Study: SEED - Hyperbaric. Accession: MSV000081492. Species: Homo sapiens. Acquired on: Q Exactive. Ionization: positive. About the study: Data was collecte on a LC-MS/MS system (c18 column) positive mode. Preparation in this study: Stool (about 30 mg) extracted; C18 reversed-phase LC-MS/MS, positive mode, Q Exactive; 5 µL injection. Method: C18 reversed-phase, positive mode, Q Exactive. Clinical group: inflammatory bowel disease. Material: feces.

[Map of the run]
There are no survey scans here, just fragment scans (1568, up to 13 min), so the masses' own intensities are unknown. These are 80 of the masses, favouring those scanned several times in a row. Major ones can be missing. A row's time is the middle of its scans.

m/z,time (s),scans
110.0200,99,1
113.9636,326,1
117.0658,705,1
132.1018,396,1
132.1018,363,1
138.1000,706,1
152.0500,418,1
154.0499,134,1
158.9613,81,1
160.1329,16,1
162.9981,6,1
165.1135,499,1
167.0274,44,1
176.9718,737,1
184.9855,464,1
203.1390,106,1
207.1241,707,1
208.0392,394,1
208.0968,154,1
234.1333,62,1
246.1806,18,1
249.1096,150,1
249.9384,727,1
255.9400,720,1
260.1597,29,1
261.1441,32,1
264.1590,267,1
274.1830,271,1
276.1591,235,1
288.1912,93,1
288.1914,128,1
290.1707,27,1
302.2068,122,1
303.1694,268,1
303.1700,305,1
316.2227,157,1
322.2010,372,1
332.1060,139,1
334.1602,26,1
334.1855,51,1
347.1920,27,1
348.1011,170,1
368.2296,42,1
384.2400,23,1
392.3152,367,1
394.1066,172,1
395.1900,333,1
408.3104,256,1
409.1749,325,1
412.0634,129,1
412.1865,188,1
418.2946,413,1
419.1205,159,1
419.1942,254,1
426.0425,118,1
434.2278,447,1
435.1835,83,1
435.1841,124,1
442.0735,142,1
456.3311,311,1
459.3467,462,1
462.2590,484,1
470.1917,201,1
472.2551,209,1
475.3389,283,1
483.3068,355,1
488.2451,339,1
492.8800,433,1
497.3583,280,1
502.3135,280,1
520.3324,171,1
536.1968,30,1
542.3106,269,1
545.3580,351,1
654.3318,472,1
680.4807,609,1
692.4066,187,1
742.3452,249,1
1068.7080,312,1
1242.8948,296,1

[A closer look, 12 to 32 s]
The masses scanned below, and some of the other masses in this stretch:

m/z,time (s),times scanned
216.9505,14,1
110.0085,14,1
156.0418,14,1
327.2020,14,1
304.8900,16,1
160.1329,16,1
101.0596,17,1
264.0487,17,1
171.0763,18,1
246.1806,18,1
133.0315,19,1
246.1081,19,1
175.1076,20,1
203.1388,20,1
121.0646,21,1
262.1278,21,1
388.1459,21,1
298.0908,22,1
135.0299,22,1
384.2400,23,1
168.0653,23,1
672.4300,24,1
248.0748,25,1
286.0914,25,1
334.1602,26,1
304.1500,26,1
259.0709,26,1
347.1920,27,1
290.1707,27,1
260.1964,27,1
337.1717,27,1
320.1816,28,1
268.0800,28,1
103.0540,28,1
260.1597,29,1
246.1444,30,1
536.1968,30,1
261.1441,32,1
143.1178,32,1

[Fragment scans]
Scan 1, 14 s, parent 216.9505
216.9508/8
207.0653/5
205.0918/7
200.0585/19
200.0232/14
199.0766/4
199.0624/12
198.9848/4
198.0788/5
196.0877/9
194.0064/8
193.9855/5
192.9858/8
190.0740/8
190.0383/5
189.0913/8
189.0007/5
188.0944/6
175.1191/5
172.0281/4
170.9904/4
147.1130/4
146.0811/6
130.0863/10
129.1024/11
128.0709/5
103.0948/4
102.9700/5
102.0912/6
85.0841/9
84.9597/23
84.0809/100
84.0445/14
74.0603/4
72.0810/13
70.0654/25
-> No confident match or formula.

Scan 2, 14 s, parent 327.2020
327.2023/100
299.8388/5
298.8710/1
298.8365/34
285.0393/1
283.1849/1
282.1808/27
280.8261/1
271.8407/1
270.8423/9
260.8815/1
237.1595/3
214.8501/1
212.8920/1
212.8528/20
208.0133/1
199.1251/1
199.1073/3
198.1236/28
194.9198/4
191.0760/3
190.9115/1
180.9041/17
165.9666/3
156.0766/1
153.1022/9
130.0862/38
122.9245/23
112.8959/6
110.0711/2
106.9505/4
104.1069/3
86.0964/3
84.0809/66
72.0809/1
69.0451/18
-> Losses from the precursor: CH3NO to 282.1808. Small ions: 153.1022 C8H13N2O+, 130.0862 C6H12NO2+, 104.1069 C5H14NO+, 86.0964 C5H12N+, 84.0809 C5H10N+, 69.0451 C3H5N2+.

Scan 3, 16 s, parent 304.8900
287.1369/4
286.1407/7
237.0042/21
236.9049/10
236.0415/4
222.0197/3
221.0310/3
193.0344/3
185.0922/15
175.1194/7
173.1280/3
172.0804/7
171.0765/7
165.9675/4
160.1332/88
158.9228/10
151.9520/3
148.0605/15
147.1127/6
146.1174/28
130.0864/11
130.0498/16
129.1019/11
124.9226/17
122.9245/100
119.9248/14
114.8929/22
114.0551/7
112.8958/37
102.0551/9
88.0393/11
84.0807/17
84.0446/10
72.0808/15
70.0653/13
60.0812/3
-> Small ions: 102.0551 C4H8NO2+, 88.0393 C3H6NO2+, 84.0807 C5H10N+, 84.0446 C4H6NO+, 72.0808 C4H10N+, 70.0653 C4H8N+.

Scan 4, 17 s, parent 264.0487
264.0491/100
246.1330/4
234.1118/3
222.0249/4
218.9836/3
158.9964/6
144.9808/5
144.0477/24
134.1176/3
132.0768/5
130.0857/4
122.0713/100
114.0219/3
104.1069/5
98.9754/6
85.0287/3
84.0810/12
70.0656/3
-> No annotation.

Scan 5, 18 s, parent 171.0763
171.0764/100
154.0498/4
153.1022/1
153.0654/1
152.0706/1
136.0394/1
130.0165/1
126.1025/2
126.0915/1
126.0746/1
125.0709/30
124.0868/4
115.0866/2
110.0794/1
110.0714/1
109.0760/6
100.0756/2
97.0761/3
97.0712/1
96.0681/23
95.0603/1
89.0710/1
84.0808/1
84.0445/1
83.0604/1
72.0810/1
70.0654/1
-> [M+H]+ of C7H10N2O3; best candidate, uncertain: 1-methyl-5-imidazolelactic acid, Cn1cncc1CC(O)C(=O)O. (p = 0.62).
Possible structures for C7H10N2O3 [M+H]+ (probability):
- 1-methyl-5-imidazolelactic acid, Cn1cncc1CC(O)C(=O)O: 62%
- not listed: 38%
Annotated peaks:
- 171.0764 C7H11N2O3+ precursor
- 154.0498 C7H8NO3+ loss of NH3
- 125.0709 C6H9N2O+ loss of CH2O2
- 115.0866 C5H11N2O+ loss of C2O2
- 109.0760 C6H9N2+ loss of CH2O3
- 100.0756 C5H10NO+ loss of C2HNO2
- 97.0761 C5H9N2+ loss of C2H2O3
- 95.0603 C5H7N2+ loss of C2H4O3
- 84.0808 C5H10N+ loss of C2HNO3

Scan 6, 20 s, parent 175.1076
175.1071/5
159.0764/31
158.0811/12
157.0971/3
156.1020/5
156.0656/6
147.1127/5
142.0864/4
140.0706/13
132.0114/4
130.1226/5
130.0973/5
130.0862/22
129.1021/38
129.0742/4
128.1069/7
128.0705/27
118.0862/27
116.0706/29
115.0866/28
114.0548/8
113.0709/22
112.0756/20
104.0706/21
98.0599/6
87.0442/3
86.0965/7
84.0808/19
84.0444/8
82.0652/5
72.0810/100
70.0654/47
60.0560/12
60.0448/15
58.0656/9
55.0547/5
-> [M+H]+ of C7H14N2O3; probably Gly-Val, CC(C)C(NC(=O)CN)C(=O)O or a near isomer. (p = 0.83).
Annotated peaks:
- 175.1071 C7H15N2O3+ precursor
- 159.0764 C6H11N2O3+ loss of CH4
- 158.0811 C7H12NO3+ loss of NH3
- 147.1127 C6H15N2O2+ loss of CO
- 140.0706 C7H10NO2+ loss of H2O + NH3
- 130.0862 C6H12NO2+ loss of CH3NO
- 129.1021 C6H13N2O+ loss of CH2O2
- 128.0705 C6H10NO2+ loss of CH5NO
- 118.0862 C5H12NO2+ loss of C2H3NO
- 116.0706 C5H10NO2+ loss of C2H5NO
- 115.0866 C5H11N2O+ loss of C2H4O2
- 114.0548 C5H8NO2+ loss of C2H7NO
- 113.0709 C5H9N2O+ loss of C2H6O2
- 112.0756 C6H10NO+ loss of CH5NO2
- 104.0706 C4H10NO2+ loss of C3H5NO
- 98.0599 C5H8NO+ loss of C2H7NO2
- 86.0965 C5H12N+ loss of C2H3NO3
- 84.0808 C5H10N+ loss of C2H5NO3
- 84.0444 C4H6NO+ loss of C3H9NO2
- 82.0652 C5H8N+ loss of C2H7NO3
- 72.0810 C4H10N+
- 70.0654 C4H8N+
- 60.0448 C2H6NO+
- 58.0656 C3H8N+
- 55.0547 C4H7+

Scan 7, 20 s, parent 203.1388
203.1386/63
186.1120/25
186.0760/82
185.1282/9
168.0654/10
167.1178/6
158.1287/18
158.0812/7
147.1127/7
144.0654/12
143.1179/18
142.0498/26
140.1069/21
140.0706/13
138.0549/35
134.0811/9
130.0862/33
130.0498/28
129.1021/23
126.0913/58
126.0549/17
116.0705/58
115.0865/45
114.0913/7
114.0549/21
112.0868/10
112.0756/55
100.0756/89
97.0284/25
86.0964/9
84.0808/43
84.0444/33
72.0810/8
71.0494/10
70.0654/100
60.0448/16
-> Likely formula C9H18N2O3 ([M+H]+, ion C9H19N2O3+). (p = 0.73). Class: Carboxylic acids and derivatives.
Annotated peaks:
- 203.1386 C9H19N2O3+ precursor
- 186.1120 C9H16NO3+ loss of NH3
- 185.1282 C9H17N2O2+ loss of H2O
- 167.1178 C9H15N2O+ loss of 2 H2O
- 158.0812 C7H12NO3+ loss of C2H7N
- 147.1127 C6H15N2O2+ loss of C3H4O
- 144.0654 C6H10NO3+ loss of C3H9N
- 143.1179 C7H15N2O+ loss of C2H4O2
- 140.1069 C8H14NO+ loss of CH5NO2
- 140.0706 C7H10NO2+
- 134.0811 C5H12NO3+ loss of C4H7N
- 130.0862 C6H12NO2+ loss of C3H7NO
- 130.0498 C5H8NO3+ loss of C4H11N
- 129.1021 C6H13N2O+ loss of C3H6O2
- 126.0913 C7H12NO+ loss of C2H7NO2
- 126.0549 C6H8NO2+
- 116.0705 C5H10NO2+ loss of C4H9NO
- 115.0865 C5H11N2O+ loss of C4H8O2
- 114.0913 C6H12NO+ loss of C3H7NO2
- 114.0549 C5H8NO2+ loss of C4H11NO
- 112.0756 C6H10NO+ loss of C3H9NO2
- 100.0756 C5H10NO+
- 97.0284 C5H5O2+
- 86.0964 C5H12N+
- 84.0808 C5H10N+
- 84.0444 C4H6NO+
- 72.0810 C4H10N+
- 71.0494 C4H7O+
- 70.0654 C4H8N+
- 60.0448 C2H6NO+

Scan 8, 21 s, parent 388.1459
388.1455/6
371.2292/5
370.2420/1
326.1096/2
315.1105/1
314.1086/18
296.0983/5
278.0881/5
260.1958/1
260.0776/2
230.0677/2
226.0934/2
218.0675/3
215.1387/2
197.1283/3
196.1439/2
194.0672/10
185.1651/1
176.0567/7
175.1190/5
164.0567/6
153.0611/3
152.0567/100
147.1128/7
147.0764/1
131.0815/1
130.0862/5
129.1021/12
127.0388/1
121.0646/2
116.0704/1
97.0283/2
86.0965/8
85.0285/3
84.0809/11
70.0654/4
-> Tentative composition C14H22N5O8+. (p = 0.53).
Annotated peaks:
- 388.1455 C14H22N5O8+ precursor
- 314.1086 C11H16N5O6+ loss of C3H6O2
- 296.0983 C11H14N5O5+ loss of C3H8O3
- 194.0672 C7H8N5O2+
- 176.0567 C7H6N5O+
- 175.1190 C6H15N4O2+
- 164.0567 C6H6N5O+
- 152.0567 C5H6N5O+
- 147.1128 C6H15N2O2+
- 130.0862 C6H12NO2+
- 129.1021 C6H13N2O+
- 86.0965 C5H12N+
- 84.0809 C5H10N+
- 70.0654 C4H8N+

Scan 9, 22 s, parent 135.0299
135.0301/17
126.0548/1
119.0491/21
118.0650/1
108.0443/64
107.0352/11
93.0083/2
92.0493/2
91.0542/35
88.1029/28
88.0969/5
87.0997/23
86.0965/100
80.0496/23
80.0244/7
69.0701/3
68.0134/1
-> Tentative composition C5H3N4O+. Another ion of the same compound would help confirm this. Some main peaks are unassigned, so the spectrum may be mixed.

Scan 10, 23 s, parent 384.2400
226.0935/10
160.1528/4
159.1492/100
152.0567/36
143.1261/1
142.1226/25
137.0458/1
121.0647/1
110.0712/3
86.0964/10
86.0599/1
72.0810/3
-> Small ions: 159.1492 C8H19N2O+, 142.1226 C8H16NO+, 86.0964 C5H12N+.

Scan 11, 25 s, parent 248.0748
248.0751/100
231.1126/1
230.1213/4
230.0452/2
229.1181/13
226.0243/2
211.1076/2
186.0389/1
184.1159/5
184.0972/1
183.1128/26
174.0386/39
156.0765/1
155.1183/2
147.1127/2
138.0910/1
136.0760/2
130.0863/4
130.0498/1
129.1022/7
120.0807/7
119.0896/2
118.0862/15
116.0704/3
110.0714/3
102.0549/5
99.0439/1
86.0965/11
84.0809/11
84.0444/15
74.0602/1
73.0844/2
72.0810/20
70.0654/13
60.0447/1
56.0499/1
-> Small ions: 136.0760 C8H10NO+, 130.0863 C6H12NO2+, 120.0807 C8H10N+, 118.0862 C5H12NO2+, 116.0704 C5H10NO2+, 110.0714 C5H8N3+, 102.0549 C4H8NO2+, 86.0965 C5H12N+, 84.0809 C5H10N+, 84.0444 C4H6NO+, 72.0810 C4H10N+, 70.0654 C4H8N+.

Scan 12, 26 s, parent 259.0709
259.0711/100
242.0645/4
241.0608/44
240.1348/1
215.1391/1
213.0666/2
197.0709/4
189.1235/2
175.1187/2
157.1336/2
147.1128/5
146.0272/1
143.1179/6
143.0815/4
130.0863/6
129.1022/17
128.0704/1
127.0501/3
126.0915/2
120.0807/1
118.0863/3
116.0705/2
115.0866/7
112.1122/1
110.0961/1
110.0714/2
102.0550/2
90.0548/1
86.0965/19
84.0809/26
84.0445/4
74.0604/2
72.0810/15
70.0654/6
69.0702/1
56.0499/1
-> Likely formula C13H10N2O4 ([M+H]+, ion C13H11N2O4+).

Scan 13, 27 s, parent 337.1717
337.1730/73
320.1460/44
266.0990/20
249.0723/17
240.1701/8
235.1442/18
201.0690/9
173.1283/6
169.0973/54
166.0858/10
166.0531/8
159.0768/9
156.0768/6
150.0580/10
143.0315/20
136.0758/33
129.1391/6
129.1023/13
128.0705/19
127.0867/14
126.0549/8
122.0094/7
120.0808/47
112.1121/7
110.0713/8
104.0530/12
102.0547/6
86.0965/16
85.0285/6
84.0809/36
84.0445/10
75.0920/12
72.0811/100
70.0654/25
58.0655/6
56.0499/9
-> Tentative composition C13H29N4O2S2+. (p = 0.69).
Possible structures for C13H28N4O2S2 [M+H]+ (probability):
- CSSCC(NC(C)=O)C(=O)NCCCNCCCCN (in silico): 17%
- not listed: 83%
Annotated peaks:
- 337.1730 C13H29N4O2S2+ precursor
- 320.1460 C13H26N3O2S2+ loss of NH3
- 266.0990 C9H20N3O2S2+ loss of C4H9N
- 249.0723 C9H17N2O2S2+ loss of C4H12N2
- 240.1701 C12H22N3O2+
- 201.0690 C8H13N2O2S+
- 173.1283 C8H17N2O2+
- 169.0973 C8H13N2O2+
- 166.0858 C9H12NO2+
- 156.0768 C6H10N3O2+
- 150.0580 C5H12NO2S+
- 136.0758 C8H10NO+
- 129.1391 C7H17N2+
- 129.1023 C6H13N2O+
- 128.0705 C6H10NO2+
- 127.0867 C6H11N2O+
- 126.0549 C6H8NO2+
- 122.0094 C3H8NS2+
- 120.0808 C8H10N+
- 112.1121 C7H14N+
- 110.0713 C5H8N3+
- 104.0530 C4H10NS+
- 102.0547 C4H8NO2+
- 86.0965 C5H12N+
- 85.0285 C4H5O2+
- 84.0809 C5H10N+
- 84.0445 C4H6NO+
- 75.0920 C3H11N2+
- 72.0811 C4H10N+
- 70.0654 C4H8N+
- 58.0655 C3H8N+
- 56.0499 C3H6N+

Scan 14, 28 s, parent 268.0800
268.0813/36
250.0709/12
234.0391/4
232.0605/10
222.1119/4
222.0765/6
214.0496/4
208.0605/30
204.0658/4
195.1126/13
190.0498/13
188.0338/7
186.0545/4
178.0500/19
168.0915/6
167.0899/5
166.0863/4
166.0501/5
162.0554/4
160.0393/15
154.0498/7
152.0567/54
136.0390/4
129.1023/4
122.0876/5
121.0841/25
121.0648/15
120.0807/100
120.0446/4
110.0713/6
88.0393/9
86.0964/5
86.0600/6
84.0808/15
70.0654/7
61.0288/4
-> Small ions: 154.0498 C7H8NO3+, 121.0648 C8H9O+, 120.0807 C8H10N+, 110.0713 C5H8N3+, 88.0393 C3H6NO2+, 86.0964 C5H12N+, 86.0600 C4H8NO+, 84.0808 C5H10N+, 70.0654 C4H8N+.

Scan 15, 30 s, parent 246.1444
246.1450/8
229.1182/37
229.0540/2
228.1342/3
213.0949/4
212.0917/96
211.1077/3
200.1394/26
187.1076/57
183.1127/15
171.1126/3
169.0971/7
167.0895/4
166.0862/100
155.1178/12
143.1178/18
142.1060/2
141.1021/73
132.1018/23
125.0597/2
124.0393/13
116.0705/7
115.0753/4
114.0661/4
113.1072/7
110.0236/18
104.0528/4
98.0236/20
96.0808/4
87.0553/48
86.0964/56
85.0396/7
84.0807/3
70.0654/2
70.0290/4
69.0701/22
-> Likely formula C10H19N3O4 ([M+H]+, ion C10H20N3O4+). (p = 0.99).
Possible structures for C10H19N3O4 [M+H]+ (probability):
- Asparaginyl-Isoleucine, CCC(C)C(NC(=O)C(N)CC(N)=O)C(=O)O: 18%
- Asn-Leu, CC(C)CC(NC(=O)C(N)CC(N)=O)C(=O)O: 4%
- not listed: 78%
Annotated peaks:
- 246.1450 C10H20N3O4+ precursor
- 229.1182 C10H17N2O4+ loss of NH3
- 200.1394 C9H18N3O2+ loss of CH2O2
- 187.1076 C8H15N2O3+ loss of C2H5NO
- 183.1127 C9H15N2O2+ loss of CH5NO2
- 169.0971 C8H13N2O2+ loss of C2H7NO2
- 166.0862 C9H12NO2+
- 155.1178 C8H15N2O+ loss of C2H5NO3
- 143.1178 C7H15N2O+
- 141.1021 C7H13N2O+
- 132.1018 C6H14NO2+
- 124.0393 C6H6NO2+
- 116.0705 C5H10NO2+
- 115.0753 C6H11O2+
- 114.0661 C4H8N3O+
- 113.1072 C6H13N2+
- 110.0236 C5H4NO2+
- 98.0236 C4H4NO2+
- 96.0808 C6H10N+
- 87.0553 C3H7N2O+
- 86.0964 C5H12N+
- 85.0396 C3H5N2O+
- 69.0701 C5H9+

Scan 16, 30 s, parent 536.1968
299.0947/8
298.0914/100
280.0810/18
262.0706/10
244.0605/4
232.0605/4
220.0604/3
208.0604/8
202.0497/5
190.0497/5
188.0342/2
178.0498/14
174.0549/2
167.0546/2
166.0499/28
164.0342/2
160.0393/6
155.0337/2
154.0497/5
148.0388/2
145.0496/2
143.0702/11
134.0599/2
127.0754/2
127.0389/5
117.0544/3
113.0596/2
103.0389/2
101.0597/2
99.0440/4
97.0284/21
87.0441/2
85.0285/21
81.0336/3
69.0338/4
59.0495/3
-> Tentative composition C22H34NO14+. Another ion of the same compound would help confirm this. (p = 0.54).
Annotated peaks:
- 298.0914 C13H16NO7+
- 280.0810 C13H14NO6+
- 262.0706 C13H12NO5+
- 208.0604 C10H10NO4+
- 202.0497 C11H8NO3+
- 190.0497 C10H8NO3+
- 178.0498 C9H8NO3+
- 166.0499 C8H8NO3+
- 160.0393 C9H6NO2+
- 154.0497 C7H8NO3+
- 143.0702 C7H11O3+
- 127.0389 C6H7O3+
- 99.0440 C5H7O2+
- 97.0284 C5H5O2+
- 85.0285 C4H5O2+

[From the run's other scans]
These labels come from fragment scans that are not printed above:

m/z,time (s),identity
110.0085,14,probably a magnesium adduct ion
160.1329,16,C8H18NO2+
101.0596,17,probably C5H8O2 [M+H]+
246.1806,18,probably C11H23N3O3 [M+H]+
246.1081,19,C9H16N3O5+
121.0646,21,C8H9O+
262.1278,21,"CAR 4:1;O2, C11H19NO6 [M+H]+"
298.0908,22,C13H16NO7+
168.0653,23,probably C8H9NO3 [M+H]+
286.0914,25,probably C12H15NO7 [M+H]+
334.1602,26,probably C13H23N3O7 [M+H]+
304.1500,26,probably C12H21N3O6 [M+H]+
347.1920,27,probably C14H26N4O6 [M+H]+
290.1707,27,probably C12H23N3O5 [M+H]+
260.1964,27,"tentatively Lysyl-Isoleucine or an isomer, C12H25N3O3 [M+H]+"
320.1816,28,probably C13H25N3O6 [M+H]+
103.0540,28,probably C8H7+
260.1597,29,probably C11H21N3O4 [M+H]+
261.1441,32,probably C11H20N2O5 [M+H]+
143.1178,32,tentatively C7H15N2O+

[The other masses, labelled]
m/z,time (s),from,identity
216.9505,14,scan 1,no label
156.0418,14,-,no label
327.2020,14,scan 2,no label
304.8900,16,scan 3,no label
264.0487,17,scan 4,no label
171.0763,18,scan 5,"tentatively 1-methyl-5-imidazolelactic acid, C7H10N2O3 [M+H]+"
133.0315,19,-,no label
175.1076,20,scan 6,"likely Gly-Val or an isomer, C7H14N2O3 [M+H]+"
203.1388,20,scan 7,probably C9H18N2O3 [M+H]+
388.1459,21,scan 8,tentatively C14H22N5O8+
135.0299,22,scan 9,tentatively C5H3N4O+ (the spectrum may be mixed)
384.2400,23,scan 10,no label
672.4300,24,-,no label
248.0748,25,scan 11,no label
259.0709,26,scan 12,probably C13H10N2O4 [M+H]+
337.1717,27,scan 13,tentatively C13H29N4O2S2+
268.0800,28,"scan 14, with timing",probably [M+H-H2O]+ of the molecule that gives 286.0914 (C12H15NO7)
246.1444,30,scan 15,probably C10H19N3O4 [M+H]+
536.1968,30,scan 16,tentatively C22H34NO14+

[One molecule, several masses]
- At 25 s, 2 masses probably come from one molecule, C12H15NO7: 286.0914 [M+H]+ and 268.0800 [M+H-H2O]+.